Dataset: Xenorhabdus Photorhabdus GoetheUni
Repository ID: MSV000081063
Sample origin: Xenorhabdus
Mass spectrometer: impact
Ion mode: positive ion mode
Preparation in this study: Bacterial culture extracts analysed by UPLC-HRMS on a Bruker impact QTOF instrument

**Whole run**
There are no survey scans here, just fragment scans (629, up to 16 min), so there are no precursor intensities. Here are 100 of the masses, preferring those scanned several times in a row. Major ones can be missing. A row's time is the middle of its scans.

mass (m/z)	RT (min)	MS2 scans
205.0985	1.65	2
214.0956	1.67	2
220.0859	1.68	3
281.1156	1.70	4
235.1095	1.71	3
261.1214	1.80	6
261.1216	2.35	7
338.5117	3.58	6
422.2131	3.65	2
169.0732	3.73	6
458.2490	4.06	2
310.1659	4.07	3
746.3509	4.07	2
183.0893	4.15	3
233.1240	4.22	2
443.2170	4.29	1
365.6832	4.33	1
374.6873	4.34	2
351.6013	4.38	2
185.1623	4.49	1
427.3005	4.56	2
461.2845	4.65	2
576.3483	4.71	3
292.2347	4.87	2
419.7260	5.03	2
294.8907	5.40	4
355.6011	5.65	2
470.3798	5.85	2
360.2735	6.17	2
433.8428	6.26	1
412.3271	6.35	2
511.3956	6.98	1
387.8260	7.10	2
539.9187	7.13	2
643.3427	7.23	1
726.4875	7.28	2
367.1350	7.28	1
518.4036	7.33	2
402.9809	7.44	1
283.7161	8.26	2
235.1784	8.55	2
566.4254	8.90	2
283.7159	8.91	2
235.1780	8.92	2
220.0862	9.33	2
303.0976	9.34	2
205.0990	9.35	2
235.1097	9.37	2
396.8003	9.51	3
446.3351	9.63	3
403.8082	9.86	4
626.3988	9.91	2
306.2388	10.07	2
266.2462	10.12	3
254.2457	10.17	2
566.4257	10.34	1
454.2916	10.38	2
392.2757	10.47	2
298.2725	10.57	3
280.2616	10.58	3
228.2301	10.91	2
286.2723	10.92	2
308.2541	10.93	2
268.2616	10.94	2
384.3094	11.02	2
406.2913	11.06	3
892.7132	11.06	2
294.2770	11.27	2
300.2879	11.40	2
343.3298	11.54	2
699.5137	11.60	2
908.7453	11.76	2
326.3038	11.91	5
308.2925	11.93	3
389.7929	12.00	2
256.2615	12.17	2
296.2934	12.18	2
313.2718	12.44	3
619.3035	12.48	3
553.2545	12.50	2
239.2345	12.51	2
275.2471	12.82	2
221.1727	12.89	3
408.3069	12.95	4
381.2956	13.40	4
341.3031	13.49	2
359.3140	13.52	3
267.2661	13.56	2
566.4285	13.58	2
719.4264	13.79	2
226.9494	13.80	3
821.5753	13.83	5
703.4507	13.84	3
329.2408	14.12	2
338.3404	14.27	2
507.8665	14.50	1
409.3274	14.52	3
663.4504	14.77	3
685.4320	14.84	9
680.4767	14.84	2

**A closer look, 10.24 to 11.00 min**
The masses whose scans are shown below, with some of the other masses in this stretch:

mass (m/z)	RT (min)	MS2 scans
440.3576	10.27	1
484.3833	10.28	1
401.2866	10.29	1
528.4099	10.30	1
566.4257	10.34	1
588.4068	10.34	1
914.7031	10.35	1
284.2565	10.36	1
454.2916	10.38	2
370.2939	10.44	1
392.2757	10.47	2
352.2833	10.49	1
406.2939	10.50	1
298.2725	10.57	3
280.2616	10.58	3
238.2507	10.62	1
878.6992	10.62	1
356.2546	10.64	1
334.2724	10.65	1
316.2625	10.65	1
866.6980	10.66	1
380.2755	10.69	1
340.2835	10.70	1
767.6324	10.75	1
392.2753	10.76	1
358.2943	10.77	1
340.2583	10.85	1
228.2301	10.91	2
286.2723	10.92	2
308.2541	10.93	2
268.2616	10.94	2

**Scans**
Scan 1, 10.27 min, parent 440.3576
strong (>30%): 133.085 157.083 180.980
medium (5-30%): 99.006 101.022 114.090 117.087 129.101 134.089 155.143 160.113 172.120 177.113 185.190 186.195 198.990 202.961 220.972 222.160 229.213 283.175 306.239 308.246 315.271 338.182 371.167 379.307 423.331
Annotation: The ion is C22H50NO7+. (p = 0.94). Class: Organooxygen compounds.
Fragment ions: 99.006: C4H3O3+; 101.022: C4H5O3+; 133.085: C6H13O3+; 155.143: C10H19O+; 157.083: C8H13O3+; 185.190: C12H25O+; 229.213: C14H29O2+; 283.175: C12H27O7+; 423.331: C22H47O7+

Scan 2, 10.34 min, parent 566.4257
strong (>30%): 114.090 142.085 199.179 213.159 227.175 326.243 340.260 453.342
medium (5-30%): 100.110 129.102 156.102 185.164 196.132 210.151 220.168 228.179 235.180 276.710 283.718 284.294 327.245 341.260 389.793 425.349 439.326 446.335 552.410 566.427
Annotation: Ion C30H56N5O5+, likely [M+H]+ of C30H55N5O5; structure open. (p = 0.78). Class: Carboxylic acids and derivatives.
Fragment ions: 100.110: C6H14N+; 114.090: C6H12NO+; 142.085: C7H12NO2+; 156.102: C8H14NO2+; 185.164: C10H21N2O+; 196.132: C11H18NO2+; 199.179: C11H23N2O+; 213.159: C11H21N2O2+; 220.168: C14H22NO+; 235.180: C14H23N2O+; 284.294: C18H38NO+; 326.243: C17H32N3O3+; 340.260: C18H34N3O3+; 446.335: C26H44N3O3+; 552.410: C29H54N5O5+; 566.427: precursor

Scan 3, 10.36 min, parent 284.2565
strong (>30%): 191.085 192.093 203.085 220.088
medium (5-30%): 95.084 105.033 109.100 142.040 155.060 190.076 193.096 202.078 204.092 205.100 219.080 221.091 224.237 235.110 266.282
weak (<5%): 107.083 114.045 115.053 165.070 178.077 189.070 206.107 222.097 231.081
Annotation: Tentative composition C17H34NO2+. A better scan would help confirm this. Much of the strong signal is not assigned to this ion.

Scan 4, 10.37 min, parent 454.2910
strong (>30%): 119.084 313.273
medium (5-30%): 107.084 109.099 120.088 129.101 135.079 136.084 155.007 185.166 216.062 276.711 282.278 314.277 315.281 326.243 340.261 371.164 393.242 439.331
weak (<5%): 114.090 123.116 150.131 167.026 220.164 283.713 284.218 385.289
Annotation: Fragments are those of a lysophosphatidylethanolamine. Mass fits LPE 16:0, C21H44NO7P, as [M+H]+. The spectrum gives chain length, not branching or attachment site.
Fragment ions: 107.084: C8H11+; 109.099: C8H13+; 114.090: C6H12NO+; 119.084: C9H11+; 123.116: C9H15+; 135.079: C9H11O+; 155.007: C3H8O5P+; 282.278: C18H36NO+; 284.218: C16H30NO3+; 313.273: C19H37O3+; 326.243: C15H37NO4P+; 340.261: C16H39NO4P+

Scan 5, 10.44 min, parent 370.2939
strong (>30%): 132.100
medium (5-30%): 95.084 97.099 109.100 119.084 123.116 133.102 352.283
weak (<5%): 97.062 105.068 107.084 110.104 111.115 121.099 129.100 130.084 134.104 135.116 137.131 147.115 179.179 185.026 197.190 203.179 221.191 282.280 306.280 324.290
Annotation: Tentative composition C21H40NO4+. (p = 0.80). Class: Carboxylic acids and derivatives.
Fragment ions: 95.084: C7H11+; 97.099: C7H13+; 109.100: C8H13+; 111.115: C8H15+; 119.084: C9H11+; 121.099: C9H13+; 123.116: C9H15+; 130.084: C6H12NO2+; 132.100: C6H14NO2+; 147.115: C11H15+; 352.283: C21H38NO3+

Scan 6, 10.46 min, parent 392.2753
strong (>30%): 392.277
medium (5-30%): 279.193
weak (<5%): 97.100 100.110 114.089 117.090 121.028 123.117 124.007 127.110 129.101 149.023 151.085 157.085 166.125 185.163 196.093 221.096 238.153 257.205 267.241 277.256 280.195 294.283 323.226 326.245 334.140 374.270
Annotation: Ion C21H39NNaO4+, likely [M+Na]+ of C21H39NO4; structure open. (p = 0.75). Class: Carboxylic acids and derivatives. Another ion of the same compound would help confirm this.
Fragment ions: 97.100: C7H13+; 100.110: C6H14N+; 114.089: C6H12NO+; 117.090: C6H13O2+; 121.028: C7H5O2+; 123.117: C9H15+; 127.110: C8H15O+; 157.085: C8H13O3+; 392.277: precursor

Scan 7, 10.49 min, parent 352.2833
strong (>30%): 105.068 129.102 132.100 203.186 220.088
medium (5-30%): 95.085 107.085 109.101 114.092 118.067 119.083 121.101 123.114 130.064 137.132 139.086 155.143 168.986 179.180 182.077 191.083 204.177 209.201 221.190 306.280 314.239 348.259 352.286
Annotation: The ion is C21H38NO3+.

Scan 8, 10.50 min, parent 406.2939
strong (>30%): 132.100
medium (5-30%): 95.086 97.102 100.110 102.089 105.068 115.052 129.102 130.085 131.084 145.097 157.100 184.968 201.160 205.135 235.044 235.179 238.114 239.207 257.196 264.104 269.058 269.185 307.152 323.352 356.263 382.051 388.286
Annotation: Tentative composition C24H40NO4+. (p = 0.83).
Fragment ions: 95.086: C7H11+; 97.102: C7H13+; 100.110: C6H14N+; 102.089: C5H12NO+; 105.068: C8H9+; 115.052: C9H7+; 130.085: C6H12NO2+; 131.084: C10H11+; 132.100: C6H14NO2+; 157.100: C12H13+; 201.160: C15H21+

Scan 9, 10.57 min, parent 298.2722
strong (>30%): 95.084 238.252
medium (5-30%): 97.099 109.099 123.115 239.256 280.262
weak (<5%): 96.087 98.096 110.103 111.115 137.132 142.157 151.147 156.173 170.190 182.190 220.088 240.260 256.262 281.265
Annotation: Ion C18H36NO2+, likely [M+H]+ of C18H35NO2; structure open. (p = 0.73).
Structure candidates for C18H35NO2 [M+H]+, most likely first: CC(=O)NCCCCCCCC=CCCCCCCCO (in silico) 12%; C=CCCCCCCCCCCCC(O)C(C)NC(C)=O (in silico) 3%; none of these 85%
Fragment ions: 95.084: C7H11+; 97.099: C7H13+; 109.099: C8H13+; 123.115: C9H15+; 238.252: C16H32N+; 280.262: C18H34NO+

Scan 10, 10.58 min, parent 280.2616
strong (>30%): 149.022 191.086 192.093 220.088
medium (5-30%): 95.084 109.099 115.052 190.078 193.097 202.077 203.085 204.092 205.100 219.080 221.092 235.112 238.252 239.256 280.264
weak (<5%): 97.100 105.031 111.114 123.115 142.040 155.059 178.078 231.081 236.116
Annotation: Tentative composition C18H34NO+. Another ion of the same compound would help confirm this. Much of the strong signal is not assigned to this ion.

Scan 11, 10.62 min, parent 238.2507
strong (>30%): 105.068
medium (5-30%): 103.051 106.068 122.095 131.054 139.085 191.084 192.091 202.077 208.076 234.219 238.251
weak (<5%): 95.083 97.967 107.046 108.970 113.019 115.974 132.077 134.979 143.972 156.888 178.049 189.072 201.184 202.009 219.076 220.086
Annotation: Tentative composition C16H32N+. A better scan would help confirm this. Much of the strong signal is not assigned to this ion.

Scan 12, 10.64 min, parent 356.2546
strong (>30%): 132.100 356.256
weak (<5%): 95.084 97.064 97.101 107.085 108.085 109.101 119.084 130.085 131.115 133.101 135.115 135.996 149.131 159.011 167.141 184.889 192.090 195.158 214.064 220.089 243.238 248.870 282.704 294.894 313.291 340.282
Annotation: Ion C21H35NNaO2+, likely [M+Na]+ of C21H35NO2; structure open. (p = 0.92). Class: Benzene and substituted derivatives. Another ion of the same compound would help confirm this.
Fragment ions: 95.084: C7H11+; 107.085: C8H11+; 130.085: C6H12NO2+; 132.100: C6H14NO2+; 135.115: C10H15+; 356.256: precursor

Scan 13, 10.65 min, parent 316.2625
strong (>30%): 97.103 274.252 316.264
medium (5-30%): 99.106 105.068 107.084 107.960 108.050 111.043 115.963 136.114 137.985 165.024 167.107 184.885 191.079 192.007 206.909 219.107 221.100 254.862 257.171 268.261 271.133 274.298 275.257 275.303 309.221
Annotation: The ion is C21H34NO+. Another ion of the same compound would help confirm this. Much of the strong signal is not assigned to this ion.

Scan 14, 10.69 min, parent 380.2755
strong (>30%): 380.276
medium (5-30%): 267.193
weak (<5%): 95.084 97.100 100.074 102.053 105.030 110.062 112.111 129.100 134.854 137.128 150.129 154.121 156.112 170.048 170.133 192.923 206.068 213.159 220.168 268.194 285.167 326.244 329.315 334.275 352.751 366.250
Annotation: Tentative composition C20H39NNaO4+. Another ion of the same compound would help confirm this. (p = 0.85).
Fragment ions: 97.100: C7H13+; 100.074: C5H10NO+; 102.053: C4H8NO2+; 105.030: C5H6NaO+; 112.111: C7H14N+; 154.121: C9H16NO+; 380.276: precursor

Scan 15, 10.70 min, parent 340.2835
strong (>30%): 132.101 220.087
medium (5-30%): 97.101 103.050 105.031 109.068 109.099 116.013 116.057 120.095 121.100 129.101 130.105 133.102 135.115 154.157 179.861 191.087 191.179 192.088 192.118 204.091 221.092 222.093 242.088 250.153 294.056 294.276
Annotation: Tentative composition C20H38NO3+. (p = 0.85).
Fragment ions: 97.101: C7H13+; 105.031: C7H5O+; 109.099: C8H13+; 121.100: C9H13+; 132.101: C6H14NO2+; 135.115: C10H15+; 154.157: C10H20N+; 191.179: C14H23+; 294.276: C19H36NO+

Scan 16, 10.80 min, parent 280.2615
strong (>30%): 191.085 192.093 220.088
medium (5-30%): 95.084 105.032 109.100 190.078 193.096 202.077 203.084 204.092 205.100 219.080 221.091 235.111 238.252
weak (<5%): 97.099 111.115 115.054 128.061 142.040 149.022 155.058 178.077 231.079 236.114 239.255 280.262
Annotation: Tentative composition C18H34NO+. A better scan would help confirm this. Much of the strong signal is not assigned to this ion.

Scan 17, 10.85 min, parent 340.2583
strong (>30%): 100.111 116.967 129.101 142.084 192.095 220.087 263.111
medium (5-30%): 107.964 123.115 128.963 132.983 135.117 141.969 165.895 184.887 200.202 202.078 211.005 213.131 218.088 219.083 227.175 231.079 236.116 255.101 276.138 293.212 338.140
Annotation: Fragments with one fitting formula: 135.117 C10H15+, 100.111 C6H14N+. No formula scored well. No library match.

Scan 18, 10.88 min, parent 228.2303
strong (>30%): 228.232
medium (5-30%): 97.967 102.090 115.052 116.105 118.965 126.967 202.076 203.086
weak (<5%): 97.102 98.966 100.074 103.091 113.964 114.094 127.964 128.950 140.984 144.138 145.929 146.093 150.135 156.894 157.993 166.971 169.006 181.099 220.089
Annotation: Tentative composition C14H30NO+. A better scan would help confirm this.

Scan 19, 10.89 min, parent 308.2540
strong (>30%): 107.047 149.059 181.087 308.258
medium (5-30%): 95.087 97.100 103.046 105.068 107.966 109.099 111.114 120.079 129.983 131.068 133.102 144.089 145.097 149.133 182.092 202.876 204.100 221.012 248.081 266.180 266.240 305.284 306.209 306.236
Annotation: Precursor loses C2H2O to 266.240. Fragments with one fitting formula: 111.114 C8H15+, 97.100 C7H13+. No formula scored well. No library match.

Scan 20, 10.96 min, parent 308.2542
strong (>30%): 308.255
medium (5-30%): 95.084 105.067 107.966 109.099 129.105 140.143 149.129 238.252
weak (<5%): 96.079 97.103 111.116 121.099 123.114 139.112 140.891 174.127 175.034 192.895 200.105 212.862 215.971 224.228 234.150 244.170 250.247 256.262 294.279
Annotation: The ion is C17H35NNaO2+. Another ion of the same compound would help confirm this.

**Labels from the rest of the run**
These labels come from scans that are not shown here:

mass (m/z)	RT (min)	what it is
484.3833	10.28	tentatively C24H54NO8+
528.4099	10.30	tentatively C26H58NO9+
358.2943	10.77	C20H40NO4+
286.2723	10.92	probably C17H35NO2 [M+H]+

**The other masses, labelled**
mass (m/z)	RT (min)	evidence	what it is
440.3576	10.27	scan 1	C22H50NO7+
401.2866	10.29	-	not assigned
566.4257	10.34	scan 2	probably C30H55N5O5 [M+H]+
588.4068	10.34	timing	probably [M+Na]+ of the molecule that gives 566.4257 (C30H55N5O5)
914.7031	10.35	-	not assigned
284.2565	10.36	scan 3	tentatively C17H34NO2+ (the spectrum may be mixed)
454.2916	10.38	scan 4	LPE 16:0, C21H44NO7P [M+H]+
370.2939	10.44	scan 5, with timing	probably [M+H]+ of the molecule that gives 392.2757 (C21H39NO4)
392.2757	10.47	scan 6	probably C21H39NO4 [M+Na]+
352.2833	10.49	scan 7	probably C21H38NO3+
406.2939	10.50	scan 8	tentatively C24H40NO4+
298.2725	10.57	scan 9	probably C18H35NO2 [M+H]+
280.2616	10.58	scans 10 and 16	tentatively C18H34NO+ (the spectrum may be mixed)
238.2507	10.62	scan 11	tentatively C16H32N+ (the spectrum may be mixed)
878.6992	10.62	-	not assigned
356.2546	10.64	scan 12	probably C21H35NO2 [M+Na]+
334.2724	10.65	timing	probably [M+H]+ of the molecule that gives 356.2546 (C21H35NO2)
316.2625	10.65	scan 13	probably C21H34NO+ (the spectrum may be mixed)
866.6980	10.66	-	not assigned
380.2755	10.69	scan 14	tentatively C20H39NNaO4+
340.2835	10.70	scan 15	tentatively C20H38NO3+
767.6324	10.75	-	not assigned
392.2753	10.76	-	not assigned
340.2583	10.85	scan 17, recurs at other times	not assigned (perhaps background, or a peak's tail)
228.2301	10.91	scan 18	tentatively C14H30NO+
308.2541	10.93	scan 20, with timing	probably [M+Na]+ of the molecule that gives 286.2723 (C17H35NO2)
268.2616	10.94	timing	probably [M+H-H2O]+ of the molecule that gives 286.2723 (C17H35NO2)

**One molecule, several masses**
- At 10.34 min, 2 masses probably come from one molecule, C30H55N5O5: 566.4257 [M+H]+ and 588.4068 [M+Na]+.
- At 10.47 min, 2 masses probably come from one molecule, C21H39NO4: 392.2757 [M+Na]+ and 370.2939 [M+H]+.
- At 10.64 min, 2 masses probably come from one molecule, C21H35NO2: 356.2546 [M+Na]+ and 334.2724 [M+H]+.
- At 10.92 min, 3 masses probably come from one molecule, C17H35NO2: 286.2723 [M+H]+, 308.2541 [M+Na]+ and 268.2616 [M+H-H2O]+.